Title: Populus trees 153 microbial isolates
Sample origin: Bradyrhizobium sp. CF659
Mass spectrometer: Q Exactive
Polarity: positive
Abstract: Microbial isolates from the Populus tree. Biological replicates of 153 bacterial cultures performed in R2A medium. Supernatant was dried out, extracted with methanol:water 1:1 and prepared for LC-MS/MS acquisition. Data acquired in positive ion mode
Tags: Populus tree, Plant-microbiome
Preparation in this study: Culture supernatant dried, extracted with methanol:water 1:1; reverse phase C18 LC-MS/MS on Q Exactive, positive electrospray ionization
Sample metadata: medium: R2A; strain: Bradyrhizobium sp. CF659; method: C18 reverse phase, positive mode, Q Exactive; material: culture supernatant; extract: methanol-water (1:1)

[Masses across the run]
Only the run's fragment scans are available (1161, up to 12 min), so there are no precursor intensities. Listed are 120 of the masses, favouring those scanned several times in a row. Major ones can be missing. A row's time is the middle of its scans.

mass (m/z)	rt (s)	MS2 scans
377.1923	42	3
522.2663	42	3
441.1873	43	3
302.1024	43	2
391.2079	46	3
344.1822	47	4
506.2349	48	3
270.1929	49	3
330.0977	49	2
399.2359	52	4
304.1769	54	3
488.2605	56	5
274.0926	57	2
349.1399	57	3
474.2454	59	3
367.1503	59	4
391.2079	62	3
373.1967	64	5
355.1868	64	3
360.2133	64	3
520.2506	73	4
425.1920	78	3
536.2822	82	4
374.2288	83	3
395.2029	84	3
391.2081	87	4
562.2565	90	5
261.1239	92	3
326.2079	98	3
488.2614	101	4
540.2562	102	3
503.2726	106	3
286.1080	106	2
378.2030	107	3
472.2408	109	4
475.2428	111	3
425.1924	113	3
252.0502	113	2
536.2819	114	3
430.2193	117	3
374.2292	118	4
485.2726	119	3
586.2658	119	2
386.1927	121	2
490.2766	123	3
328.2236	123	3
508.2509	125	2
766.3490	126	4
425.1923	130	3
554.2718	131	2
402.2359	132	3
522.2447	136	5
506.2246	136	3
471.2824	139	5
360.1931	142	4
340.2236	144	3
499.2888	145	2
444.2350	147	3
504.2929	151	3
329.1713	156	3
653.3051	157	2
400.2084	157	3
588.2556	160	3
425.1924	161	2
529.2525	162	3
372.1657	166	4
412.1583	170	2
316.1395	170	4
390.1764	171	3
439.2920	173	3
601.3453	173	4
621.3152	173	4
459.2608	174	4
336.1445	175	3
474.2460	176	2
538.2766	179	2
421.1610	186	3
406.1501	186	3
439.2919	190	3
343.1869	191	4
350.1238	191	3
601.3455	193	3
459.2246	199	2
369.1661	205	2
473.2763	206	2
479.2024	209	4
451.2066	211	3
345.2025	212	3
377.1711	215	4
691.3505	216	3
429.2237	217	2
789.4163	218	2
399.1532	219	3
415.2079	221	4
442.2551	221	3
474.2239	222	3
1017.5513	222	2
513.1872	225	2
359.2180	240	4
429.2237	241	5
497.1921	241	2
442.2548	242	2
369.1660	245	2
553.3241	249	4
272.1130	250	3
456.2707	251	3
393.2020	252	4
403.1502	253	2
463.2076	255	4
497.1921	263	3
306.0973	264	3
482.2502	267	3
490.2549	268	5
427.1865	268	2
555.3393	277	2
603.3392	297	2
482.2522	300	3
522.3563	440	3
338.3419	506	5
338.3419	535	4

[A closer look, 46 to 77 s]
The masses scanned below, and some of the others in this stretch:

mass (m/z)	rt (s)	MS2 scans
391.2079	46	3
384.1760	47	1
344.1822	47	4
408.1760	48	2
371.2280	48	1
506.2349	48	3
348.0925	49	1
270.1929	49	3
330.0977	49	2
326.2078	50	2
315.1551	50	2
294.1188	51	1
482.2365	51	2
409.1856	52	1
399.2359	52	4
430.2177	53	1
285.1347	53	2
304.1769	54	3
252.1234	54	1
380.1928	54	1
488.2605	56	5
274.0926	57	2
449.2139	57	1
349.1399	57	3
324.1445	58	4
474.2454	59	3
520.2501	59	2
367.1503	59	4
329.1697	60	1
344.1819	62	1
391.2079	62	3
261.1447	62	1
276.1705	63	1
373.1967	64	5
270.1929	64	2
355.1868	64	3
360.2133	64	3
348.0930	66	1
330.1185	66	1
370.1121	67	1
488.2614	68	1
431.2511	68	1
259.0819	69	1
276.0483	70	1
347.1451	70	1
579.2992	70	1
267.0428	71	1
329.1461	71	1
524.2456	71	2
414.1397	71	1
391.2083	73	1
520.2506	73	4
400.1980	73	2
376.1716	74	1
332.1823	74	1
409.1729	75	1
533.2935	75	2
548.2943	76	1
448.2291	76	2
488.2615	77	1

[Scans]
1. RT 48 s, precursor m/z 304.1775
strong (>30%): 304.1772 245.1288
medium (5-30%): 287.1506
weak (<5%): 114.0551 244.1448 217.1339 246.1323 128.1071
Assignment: Tentatively N=C(N)NCCCC1NC(=O)C(Cc2ccccc2)NC1=O or a related isomer (C15H21N5O2, [M+H]+). Confidence 0.64.
Peak formulas, by exact mass:
  114.0551: C5H8NO2+
  128.1071: C7H14NO+
  217.1339: C13H17N2O+ loss of C2H5N3O
  244.1448: C14H18N3O+ loss of CH4N2O
  245.1288: C14H17N2O2+ loss of CH5N3
  287.1506: C15H19N4O2+ loss of NH3
  304.1772: C15H22N5O2+ (precursor)

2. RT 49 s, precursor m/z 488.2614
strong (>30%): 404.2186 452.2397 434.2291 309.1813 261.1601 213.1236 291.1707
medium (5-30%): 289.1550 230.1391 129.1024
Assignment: Ion C22H38N3O9+, likely [M+H]+ of C22H37N3O9; structure open. Confidence 0.81.
Candidates for C22H37N3O9 [M+H]+, with the chance of each:
  CC(C)CC(NCC(=O)C(O)C(O)C(O)CO)C(=O)N1CCCC1C(=O)N1CCCC1C(=O)O (in silico) 0.09
  CCC(C)C(NCC(=O)C(O)C(O)C(O)CO)C(=O)N1CCCC1C(=O)N1CCCC1C(=O)O (in silico) 0.05
  not listed 0.86
Peak formulas, by exact mass:
  213.1236: C10H17N2O3+
  230.1391: C11H20NO4+
  261.1601: C15H21N2O2+
  291.1707: C16H23N2O3+
  309.1813: C16H25N2O4+
  404.2186: C21H30N3O5+
  434.2291: C22H32N3O6+ loss of 3 H2O
  452.2397: C22H34N3O7+ loss of 2 H2O

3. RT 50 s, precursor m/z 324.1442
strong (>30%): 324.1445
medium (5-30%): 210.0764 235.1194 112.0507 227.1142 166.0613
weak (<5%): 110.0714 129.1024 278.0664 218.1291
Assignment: Tentative composition C16H22NO6+. This ion alone may not settle the call.

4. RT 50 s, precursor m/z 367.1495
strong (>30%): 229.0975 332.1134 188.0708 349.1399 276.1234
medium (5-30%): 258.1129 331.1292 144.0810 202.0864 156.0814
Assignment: Likely 1-beta-D-Glucopyranosyl-L-tryptophan, NC(Cc1cn(C2OC(CO)C(O)C(O)C2O)c2ccccc12)C(=O)O or a close isomer (C17H22N2O7, [M+H]+). Confidence 0.84.
Peak formulas, by exact mass:
  144.0810: C10H10N+
  156.0814: C11H10N+
  188.0708: C11H10NO2+
  202.0864: C12H12NO2+
  229.0975: C13H13N2O2+
  258.1129: C15H16NO3+
  276.1234: C15H18NO4+ loss of C2H5NO3
  331.1292: C17H19N2O5+ loss of 2 H2O
  332.1134: C17H18NO6+ loss of H2O + NH3
  349.1399: C17H21N2O6+ loss of H2O

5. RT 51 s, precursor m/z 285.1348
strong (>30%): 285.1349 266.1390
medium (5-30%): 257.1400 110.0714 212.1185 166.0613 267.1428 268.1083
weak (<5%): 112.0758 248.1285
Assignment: Tentative composition C15H17N4O2+. Confidence 0.70.
Candidates for C15H16N4O2 [M+H]+, with the chance of each:
  CYCLO(-HIS-PHE), O=C1NC(Cc2cnc[nH]2)C(=O)NC1Cc1ccccc1 0.34
  not listed 0.66
Peak formulas, by exact mass:
  110.0714: C5H8N3+
  166.0613: C7H8N3O2+
  212.1185: C13H14N3+ loss of C2H3NO2
  257.1400: C14H17N4O+ loss of CO
  268.1083: C15H14N3O2+ loss of NH3
  285.1349: C15H17N4O2+ (precursor)

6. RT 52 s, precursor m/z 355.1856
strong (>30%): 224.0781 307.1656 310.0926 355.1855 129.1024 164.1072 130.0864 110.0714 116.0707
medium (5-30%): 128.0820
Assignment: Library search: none. No confident formula. Small ions: 164.1072 C10H14NO+, 130.0864 C6H12NO2+, 128.0820 C5H10N3O+, 116.0707 C5H10NO2+, 110.0714 C5H8N3+. Possible markers: 110.0714 (histidine immonium).

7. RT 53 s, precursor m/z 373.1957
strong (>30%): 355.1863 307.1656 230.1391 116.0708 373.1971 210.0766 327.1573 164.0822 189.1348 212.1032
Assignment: Ion C17H29N2O7+, likely [M+H]+ of C17H28N2O7; structure open. Confidence 0.73.
Peak formulas, by exact mass:
  116.0708: C5H10NO2+
  210.0766: C10H12NO4+
  230.1391: C11H20NO4+
  307.1656: C16H23N2O4+
  355.1863: C17H27N2O6+ loss of H2O
  373.1971: C17H29N2O7+ (precursor)

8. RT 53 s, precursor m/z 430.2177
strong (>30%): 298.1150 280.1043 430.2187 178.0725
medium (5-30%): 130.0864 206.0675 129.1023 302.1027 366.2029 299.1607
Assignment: Tentative composition C19H32N3O8+. This scan alone may not settle the call. Confidence 0.69.
Peak formulas, by exact mass:
  130.0864: C6H12NO2+
  280.1043: C13H16N2O5+•
  298.1150: C13H18N2O6+•
  299.1607: C14H23N2O5+
  302.1027: C16H16NO5+
  366.2029: C18H28N3O5+ loss of CH2O2 + H2O
  430.2187: C19H32N3O8+ (precursor)

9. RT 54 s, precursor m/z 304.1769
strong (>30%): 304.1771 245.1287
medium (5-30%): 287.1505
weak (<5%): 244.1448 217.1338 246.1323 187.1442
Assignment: Tentatively N=C(N)NCCCC1NC(=O)C(Cc2ccccc2)NC1=O or a related isomer (C15H21N5O2, [M+H]+). Confidence 0.66. Likely class: Carboxylic acids and derivatives.
Peak formulas, by exact mass:
  217.1338: C13H17N2O+ loss of C2H5N3O
  244.1448: C14H18N3O+ loss of CH4N2O
  245.1287: C14H17N2O2+ loss of CH5N3
  287.1505: C15H19N4O2+ loss of NH3
  304.1771: C15H22N5O2+ (precursor)

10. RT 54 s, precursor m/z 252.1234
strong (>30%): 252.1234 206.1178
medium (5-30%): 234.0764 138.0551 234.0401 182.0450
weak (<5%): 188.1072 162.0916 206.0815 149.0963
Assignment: Ion C13H18NO4+, likely [M+H]+ of C13H17NO4; structure open. Confidence 0.82.
Peak formulas, by exact mass:
  138.0551: C7H8NO2+
  149.0963: C10H13O+
  162.0916: C10H12NO+ loss of C3H6O3
  182.0450: C8H8NO4+ loss of C5H10
  188.1072: C12H14NO+ loss of CH2O2 + H2O
  206.0815: C11H12NO3+ loss of C2H6O
  206.1178: C12H16NO2+ loss of CH2O2
  252.1234: C13H18NO4+ (precursor)

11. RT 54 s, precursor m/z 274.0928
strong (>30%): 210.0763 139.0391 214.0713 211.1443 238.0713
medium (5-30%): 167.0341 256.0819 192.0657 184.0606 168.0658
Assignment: Ion C11H16NO7+, likely [M+H]+ of C11H15NO7; structure open. Confidence 0.86. Likely class: Carboxylic acids and derivatives.
Peak formulas, by exact mass:
  139.0391: C7H7O3+
  167.0341: C8H7O4+
  168.0658: C8H10NO3+
  184.0606: C8H10NO4+ loss of C3H6O3
  192.0657: C10H10NO3+
  210.0763: C10H12NO4+ loss of CH2O2 + H2O
  214.0713: C9H12NO5+ loss of C2H4O2
  238.0713: C11H12NO5+ loss of 2 H2O
  256.0819: C11H14NO6+ loss of H2O

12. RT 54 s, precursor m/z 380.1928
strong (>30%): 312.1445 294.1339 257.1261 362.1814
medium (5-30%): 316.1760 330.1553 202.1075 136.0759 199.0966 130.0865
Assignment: Tentative composition C17H26N5O5+. This scan alone may not settle the call. Confidence 0.65.
Candidates for C17H25N5O5 [M+H]+, with the chance of each:
  CC(=O)NC(CCCN=C(N)N)C(=O)NC(Cc1ccc(O)cc1)C(=O)O 0.17
  not listed 0.83
Peak formulas, by exact mass:
  130.0865: C6H12NO2+
  136.0759: C8H10NO+
  199.0966: C10H15O4+
  202.1075: C9H16NO4+
  312.1445: C16H18N5O2+
  316.1760: C16H22N5O2+ loss of CH2O2 + H2O
  330.1553: C16H20N5O3+
  362.1814: C17H24N5O4+ loss of H2O

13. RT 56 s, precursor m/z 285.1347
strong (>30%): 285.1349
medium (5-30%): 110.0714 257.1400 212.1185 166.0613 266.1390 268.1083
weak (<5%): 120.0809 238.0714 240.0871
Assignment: Tentative composition C15H17N4O2+. Confidence 0.70.
Candidates for C15H16N4O2 [M+H]+, with the chance of each:
  CYCLO(-HIS-PHE), O=C1NC(Cc2cnc[nH]2)C(=O)NC1Cc1ccccc1 0.34
  not listed 0.66
Peak formulas, by exact mass:
  110.0714: C5H8N3+
  166.0613: C7H8N3O2+
  212.1185: C13H14N3+ loss of C2H3NO2
  257.1400: C14H17N4O+ loss of CO
  268.1083: C15H14N3O2+ loss of NH3
  285.1349: C15H17N4O2+ (precursor)

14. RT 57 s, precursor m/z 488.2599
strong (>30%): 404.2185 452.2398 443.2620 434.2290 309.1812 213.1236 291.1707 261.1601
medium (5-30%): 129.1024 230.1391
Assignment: Ion C22H38N3O9+, likely [M+H]+ of C22H37N3O9; structure open. Confidence 0.74.
Peak formulas, by exact mass:
  213.1236: C10H17N2O3+
  230.1391: C11H20NO4+
  261.1601: C15H21N2O2+
  291.1707: C16H23N2O3+
  309.1812: C16H25N2O4+
  404.2185: C21H30N3O5+
  434.2290: C22H32N3O6+ loss of 3 H2O
  443.2620: C21H37N3O7+•
  452.2398: C22H34N3O7+ loss of 2 H2O

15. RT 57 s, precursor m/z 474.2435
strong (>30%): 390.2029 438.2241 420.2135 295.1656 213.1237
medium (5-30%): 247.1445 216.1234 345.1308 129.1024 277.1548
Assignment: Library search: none. Ranked ion formulas (unconfirmed): C21H36N3O9+, score 0.20.

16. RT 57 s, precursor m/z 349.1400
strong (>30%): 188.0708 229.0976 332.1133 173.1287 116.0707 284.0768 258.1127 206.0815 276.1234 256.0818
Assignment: Appears at about the same time as scan 4, and together they fit one molecule, C17H22N2O7, as [M+H]+ there and [M+H-H2O]+ here. That would make the ion C17H21N2O6+.
Peak formulas, by exact mass:
  116.0707: C5H10NO2+
  188.0708: C11H10NO2+
  206.0815: C11H12NO3+
  229.0976: C13H13N2O2+
  256.0818: C11H14NO6+ loss of C6H7N
  258.1127: C15H16NO3+ loss of C2H5NO3
  276.1234: C15H18NO4+ loss of C2H3NO2
  332.1133: C17H18NO6+ loss of NH3

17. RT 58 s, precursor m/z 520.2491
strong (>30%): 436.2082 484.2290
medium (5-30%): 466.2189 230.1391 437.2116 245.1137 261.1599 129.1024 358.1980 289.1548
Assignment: Tentative composition C22H38N3O11+. Confidence 0.64.
Peak formulas, by exact mass:
  230.1391: C11H20NO4+
  245.1137: C10H17N2O5+
  261.1599: C15H21N2O2+
  358.1980: C16H28N3O6+
  436.2082: C21H30N3O7+
  466.2189: C22H32N3O8+ loss of 3 H2O
  484.2290: C22H34N3O9+ loss of 2 H2O

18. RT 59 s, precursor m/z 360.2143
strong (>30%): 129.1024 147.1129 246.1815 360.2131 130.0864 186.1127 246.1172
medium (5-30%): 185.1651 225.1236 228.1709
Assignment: Ion C16H30N3O6+, likely [M+H]+ of C16H29N3O6; structure open. Confidence 0.97.
Peak formulas, by exact mass:
  130.0864: C6H12NO2+
  147.1129: C6H15N2O2+
  185.1651: C10H21N2O+
  186.1127: C9H16NO3+
  225.1236: C11H17N2O3+
  228.1709: C11H22N3O2+
  246.1815: C11H24N3O3+
  360.2131: C16H30N3O6+ (precursor)

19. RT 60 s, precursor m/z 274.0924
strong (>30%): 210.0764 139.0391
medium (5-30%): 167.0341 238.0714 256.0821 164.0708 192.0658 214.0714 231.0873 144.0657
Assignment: Ion C11H16NO7+, likely [M+H]+ of C11H15NO7; structure open. Confidence 0.86. Likely class: Carboxylic acids and derivatives.
Peak formulas, by exact mass:
  139.0391: C7H7O3+
  144.0657: C6H10NO3+
  164.0708: C9H10NO2+
  167.0341: C8H7O4+
  192.0658: C10H10NO3+
  210.0764: C10H12NO4+ loss of CH2O2 + H2O
  214.0714: C9H12NO5+ loss of C2H4O2
  231.0873: C10H15O6+ loss of HNCO
  238.0714: C11H12NO5+ loss of 2 H2O
  256.0821: C11H14NO6+ loss of H2O

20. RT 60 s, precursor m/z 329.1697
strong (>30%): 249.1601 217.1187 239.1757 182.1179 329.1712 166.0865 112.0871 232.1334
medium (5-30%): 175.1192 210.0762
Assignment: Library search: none. Ranked ion formulas (unconfirmed): C15H25N2O6+, score 0.39. Small ions: 112.0871 C5H10N3+.

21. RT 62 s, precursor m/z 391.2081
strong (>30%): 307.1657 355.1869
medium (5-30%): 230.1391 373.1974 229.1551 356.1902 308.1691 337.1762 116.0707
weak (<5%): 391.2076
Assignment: Ion C17H31N2O8+, likely [M+H]+ of C17H30N2O8; structure open. Confidence 0.97. Likely class: Carboxylic acids and derivatives.
Candidates for C17H30N2O8 [M+H]+, with the chance of each:
  CC(C)CC(NCC(=O)C(O)C(O)C(O)CO)C(=O)N1CCCC1C(=O)O (in silico) 0.15
  not listed 0.85
Peak formulas, by exact mass:
  116.0707: C5H10NO2+
  229.1551: C11H21N2O3+
  230.1391: C11H20NO4+
  307.1657: C16H23N2O4+
  337.1762: C17H25N2O5+ loss of 3 H2O
  355.1869: C17H27N2O6+ loss of 2 H2O
  373.1974: C17H29N2O7+ loss of H2O
  391.2076: C17H31N2O8+ (precursor)

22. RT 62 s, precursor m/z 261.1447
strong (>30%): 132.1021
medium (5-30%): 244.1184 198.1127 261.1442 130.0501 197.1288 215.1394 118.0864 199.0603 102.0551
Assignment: Tentatively gamma-Glutamylleucine, CC(C)CC(NC(=O)CCC(N)C(=O)O)C(=O)O or a related isomer (C11H20N2O5, [M+H]+). Confidence 0.64. Likely class: Carboxylic acids and derivatives.
Peak formulas, by exact mass:
  102.0551: C4H8NO2+
  118.0864: C5H12NO2+
  130.0501: C5H8NO3+
  132.1021: C6H14NO2+
  197.1288: C10H17N2O2+ loss of CH2O2 + H2O
  198.1127: C10H16NO3+ loss of CH5NO2
  215.1394: C10H19N2O3+ loss of CH2O2
  244.1184: C11H18NO5+ loss of NH3
  261.1442: C11H21N2O5+ (precursor)

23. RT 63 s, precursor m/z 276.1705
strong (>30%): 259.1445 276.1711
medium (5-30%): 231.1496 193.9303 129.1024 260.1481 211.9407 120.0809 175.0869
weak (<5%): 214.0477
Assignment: Tentative composition C15H22N3O2+. Confidence 0.61.
Candidates for C15H21N3O2 [M+H]+, with the chance of each:
  3-(4-aminobutyl)-6-benzylpiperazine-2,5-dione, NCCCCC1NC(=O)C(Cc2ccccc2)NC1=O 0.28
  not listed 0.72
Peak formulas, by exact mass:
  175.0869: C10H11N2O+
  231.1496: C14H19N2O+ loss of CH3NO
  259.1445: C15H19N2O2+ loss of NH3
  276.1711: C15H22N3O2+ (precursor)

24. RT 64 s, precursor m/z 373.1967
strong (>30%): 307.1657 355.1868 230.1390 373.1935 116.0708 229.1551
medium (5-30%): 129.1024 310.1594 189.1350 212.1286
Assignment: Comes out with scan 21, and together they fit one molecule, C17H30N2O8, as [M+H]+ there and [M+H-H2O]+ here. That would make the ion C17H29N2O7+.
Peak formulas, by exact mass:
  116.0708: C5H10NO2+
  212.1286: C11H18NO3+
  229.1551: C11H21N2O3+
  230.1390: C11H20NO4+
  307.1657: C16H23N2O4+
  355.1868: C17H27N2O6+ loss of H2O
  373.1935: C17H29N2O7+ (precursor)

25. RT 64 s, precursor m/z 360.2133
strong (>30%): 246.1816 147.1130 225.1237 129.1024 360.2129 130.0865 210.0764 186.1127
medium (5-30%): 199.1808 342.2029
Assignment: Ion C16H30N3O6+, likely [M+H]+ of C16H29N3O6; structure open. Confidence 0.99.
Peak formulas, by exact mass:
  130.0865: C6H12NO2+
  147.1130: C6H15N2O2+
  186.1127: C9H16NO3+
  199.1808: C11H23N2O+
  225.1237: C11H17N2O3+
  246.1816: C11H24N3O3+
  342.2029: C16H28N3O5+ loss of H2O
  360.2129: C16H30N3O6+ (precursor)

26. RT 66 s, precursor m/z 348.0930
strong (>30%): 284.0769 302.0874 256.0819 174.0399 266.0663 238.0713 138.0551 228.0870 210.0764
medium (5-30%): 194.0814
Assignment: Tentative composition C13H18NO10+. Confidence 0.82.
Peak formulas, by exact mass:
  138.0551: C7H8NO2+
  174.0399: C6H8NO5+
  194.0814: C10H12NO3+
  210.0764: C10H12NO4+
  228.0870: C10H14NO5+
  238.0713: C11H12NO5+
  256.0819: C11H14NO6+ loss of C2H4O4
  266.0663: C12H12NO6+
  284.0769: C12H14NO7+ loss of CH2O2 + H2O
  302.0874: C12H16NO8+ loss of CH2O2

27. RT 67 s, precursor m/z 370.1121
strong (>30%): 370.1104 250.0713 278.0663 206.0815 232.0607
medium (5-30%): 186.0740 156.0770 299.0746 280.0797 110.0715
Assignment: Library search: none. No confident formula. Small ions: 156.0770 C6H10N3O2+, 110.0715 C5H8N3+. Possible markers: 110.0715 (histidine immonium).

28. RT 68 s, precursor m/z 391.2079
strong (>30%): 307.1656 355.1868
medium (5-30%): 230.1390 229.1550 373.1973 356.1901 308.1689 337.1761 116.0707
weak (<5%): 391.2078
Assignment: Ion C17H31N2O8+, likely [M+H]+ of C17H30N2O8; structure open. Confidence 0.97.
Candidates for C17H30N2O8 [M+H]+, with the chance of each:
  CC(C)CC(NCC(=O)C(O)C(O)C(O)CO)C(=O)N1CCCC1C(=O)O (in silico) 0.15
  not listed 0.85
Peak formulas, by exact mass:
  116.0707: C5H10NO2+
  229.1550: C11H21N2O3+
  230.1390: C11H20NO4+
  307.1656: C16H23N2O4+
  337.1761: C17H25N2O5+ loss of 3 H2O
  355.1868: C17H27N2O6+ loss of 2 H2O
  373.1973: C17H29N2O7+ loss of H2O
  391.2078: C17H31N2O8+ (precursor)

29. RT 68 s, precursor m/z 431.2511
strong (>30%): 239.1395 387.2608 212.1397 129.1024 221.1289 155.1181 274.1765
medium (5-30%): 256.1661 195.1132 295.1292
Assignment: Ion C19H35N4O7+, likely [M+H]+ of C19H34N4O7; structure open. This scan alone may not settle the call. Confidence 0.74.
Peak formulas, by exact mass:
  155.1181: C8H15N2O+
  195.1132: C10H15N2O2+
  212.1397: C10H18N3O2+
  221.1289: C12H17N2O2+
  239.1395: C12H19N2O3+
  256.1661: C12H22N3O3+
  274.1765: C12H24N3O4+
  387.2608: C18H35N4O5+ loss of CO2

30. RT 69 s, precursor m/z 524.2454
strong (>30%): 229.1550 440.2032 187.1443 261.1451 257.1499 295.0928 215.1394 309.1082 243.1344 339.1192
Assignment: Ion C21H38N3O12+, likely [M+H]+ of C21H37N3O12; structure open. This scan alone may not settle the call. Confidence 0.85.
Peak formulas, by exact mass:
  187.1443: C9H19N2O2+
  215.1394: C10H19N2O3+
  229.1550: C11H21N2O3+
  243.1344: C11H19N2O4+
  257.1499: C12H21N2O4+
  261.1451: C11H21N2O5+
  440.2032: C20H30N3O8+

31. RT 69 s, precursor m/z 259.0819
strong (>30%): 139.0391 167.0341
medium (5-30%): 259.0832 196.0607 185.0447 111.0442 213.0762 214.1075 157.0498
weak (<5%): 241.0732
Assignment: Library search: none. Ranked ion formulas (unconfirmed): C11H15O7+, score 0.90. Top candidate: [M+H]+ of C11H14O7. Assuming C11H15O7+: fragments: 213.0762 C10H13O5+, 185.0447 C8H9O5+, 167.0341 C8H7O4+, 157.0498 C7H9O4+, 139.0391 C7H7O3+, 111.0442 C6H7O2+.

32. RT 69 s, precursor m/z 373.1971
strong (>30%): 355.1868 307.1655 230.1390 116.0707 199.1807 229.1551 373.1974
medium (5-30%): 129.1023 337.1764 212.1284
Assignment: Comes out with scan 21, and together they fit one molecule, C17H30N2O8, as [M+H]+ there and [M+H-H2O]+ here. The ion is then C17H29N2O7+.
Peak formulas, by exact mass:
  116.0707: C5H10NO2+
  199.1807: C11H23N2O+
  212.1284: C11H18NO3+
  229.1551: C11H21N2O3+
  230.1390: C11H20NO4+
  307.1655: C16H23N2O4+
  337.1764: C17H25N2O5+ loss of 2 H2O
  355.1868: C17H27N2O6+ loss of H2O
  373.1974: C17H29N2O7+ (precursor)

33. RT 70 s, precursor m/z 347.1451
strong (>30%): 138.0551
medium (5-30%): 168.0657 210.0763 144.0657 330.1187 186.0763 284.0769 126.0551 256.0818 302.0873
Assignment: The ion is C14H23N2O8+. Confidence 0.99.
Peak formulas, by exact mass:
  126.0551: C6H8NO2+
  138.0551: C7H8NO2+
  144.0657: C6H10NO3+
  168.0657: C8H10NO3+
  186.0763: C8H12NO4+
  210.0763: C10H12NO4+
  256.0818: C11H14NO6+ loss of C3H9NO2
  284.0769: C12H14NO7+
  302.0873: C12H16NO8+ loss of C2H7N
  330.1187: C14H20NO8+ loss of NH3

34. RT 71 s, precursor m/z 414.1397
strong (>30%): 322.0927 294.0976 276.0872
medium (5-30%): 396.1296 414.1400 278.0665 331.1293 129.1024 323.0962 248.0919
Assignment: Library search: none. No confident formula. Losses from the precursor: H2O to 396.1296.

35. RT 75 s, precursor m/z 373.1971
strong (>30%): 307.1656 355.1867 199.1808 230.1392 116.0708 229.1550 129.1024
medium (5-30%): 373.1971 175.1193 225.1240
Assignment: This mass peaks at the same time as that of scan 21, and the two masses fit one molecule, C17H30N2O8, as [M+H]+ there and [M+H-H2O]+ here. The ion is then C17H29N2O7+.
Peak formulas, by exact mass:
  116.0708: C5H10NO2+
  199.1808: C11H23N2O+
  225.1240: C11H17N2O3+
  229.1550: C11H21N2O3+
  230.1392: C11H20NO4+
  307.1656: C16H23N2O4+
  355.1867: C17H27N2O6+ loss of H2O
  373.1971: C17H29N2O7+ (precursor)

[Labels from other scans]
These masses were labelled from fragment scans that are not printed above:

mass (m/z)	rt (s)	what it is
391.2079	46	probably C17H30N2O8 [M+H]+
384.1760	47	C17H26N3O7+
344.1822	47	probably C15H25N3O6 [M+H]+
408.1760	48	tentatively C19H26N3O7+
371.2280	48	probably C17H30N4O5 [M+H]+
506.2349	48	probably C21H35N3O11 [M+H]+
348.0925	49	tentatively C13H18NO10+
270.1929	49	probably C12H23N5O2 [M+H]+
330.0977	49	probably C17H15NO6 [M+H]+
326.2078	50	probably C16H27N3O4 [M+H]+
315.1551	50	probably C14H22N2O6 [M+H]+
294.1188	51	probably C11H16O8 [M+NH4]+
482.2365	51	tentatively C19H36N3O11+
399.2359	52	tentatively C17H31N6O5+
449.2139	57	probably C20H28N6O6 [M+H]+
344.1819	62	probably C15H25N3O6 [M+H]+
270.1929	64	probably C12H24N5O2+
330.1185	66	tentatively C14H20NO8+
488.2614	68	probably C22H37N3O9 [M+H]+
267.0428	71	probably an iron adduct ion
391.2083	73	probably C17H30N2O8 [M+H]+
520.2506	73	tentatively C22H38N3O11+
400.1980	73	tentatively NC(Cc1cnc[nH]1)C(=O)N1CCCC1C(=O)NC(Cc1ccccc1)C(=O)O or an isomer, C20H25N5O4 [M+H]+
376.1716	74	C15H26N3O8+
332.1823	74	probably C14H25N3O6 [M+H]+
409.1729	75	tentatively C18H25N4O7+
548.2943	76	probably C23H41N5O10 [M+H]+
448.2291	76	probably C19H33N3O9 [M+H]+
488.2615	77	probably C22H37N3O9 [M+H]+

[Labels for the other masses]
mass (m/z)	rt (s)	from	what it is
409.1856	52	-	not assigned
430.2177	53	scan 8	tentatively C19H32N3O8+
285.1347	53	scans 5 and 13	tentatively C15H17N4O2+
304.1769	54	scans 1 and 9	tentatively N=C(N)NCCCC1NC(=O)C(Cc2ccccc2)NC1=O or an isomer, C15H21N5O2 [M+H]+
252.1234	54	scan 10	probably C13H17NO4 [M+H]+
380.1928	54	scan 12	tentatively C17H26N5O5+
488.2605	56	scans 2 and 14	probably C22H37N3O9 [M+H]+
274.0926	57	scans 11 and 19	probably C11H15NO7 [M+H]+
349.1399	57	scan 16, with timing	probably [M+H-H2O]+ of the molecule that gives 367.1503 (likely 1-beta-D-Glucopyranosyl-L-tryptophan or an isomer)
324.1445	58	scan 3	tentatively C16H22NO6+
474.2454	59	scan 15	not assigned
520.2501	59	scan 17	tentatively C22H38N3O11+
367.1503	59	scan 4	likely 1-beta-D-Glucopyranosyl-L-tryptophan or an isomer, C17H22N2O7 [M+H]+
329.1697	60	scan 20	not assigned
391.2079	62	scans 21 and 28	probably C17H30N2O8 [M+H]+
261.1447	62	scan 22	tentatively gamma-Glutamylleucine or an isomer, C11H20N2O5 [M+H]+
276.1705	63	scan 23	tentatively C15H22N3O2+
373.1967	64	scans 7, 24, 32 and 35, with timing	probably [M+H-H2O]+ of the molecule that gives 391.2079 (C17H30N2O8)
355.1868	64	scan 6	not assigned
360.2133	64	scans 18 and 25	probably C16H29N3O6 [M+H]+
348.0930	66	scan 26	tentatively C13H18NO10+
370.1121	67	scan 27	not assigned
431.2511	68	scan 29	probably C19H34N4O7 [M+H]+
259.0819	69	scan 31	not assigned
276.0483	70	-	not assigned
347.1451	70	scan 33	C14H23N2O8+
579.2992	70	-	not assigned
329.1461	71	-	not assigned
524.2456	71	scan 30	probably C21H37N3O12 [M+H]+
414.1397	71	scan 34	not assigned
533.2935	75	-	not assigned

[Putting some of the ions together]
- At 59 s, 2 masses probably come from one molecule, likely 1-beta-D-Glucopyranosyl-L-tryptophan or an isomer (C17H22N2O7): 367.1503 [M+H]+ and 349.1399 [M+H-H2O]+.
- At 62 s, 2 masses probably come from one molecule, C17H30N2O8: 391.2079 [M+H]+ and 373.1967 [M+H-H2O]+.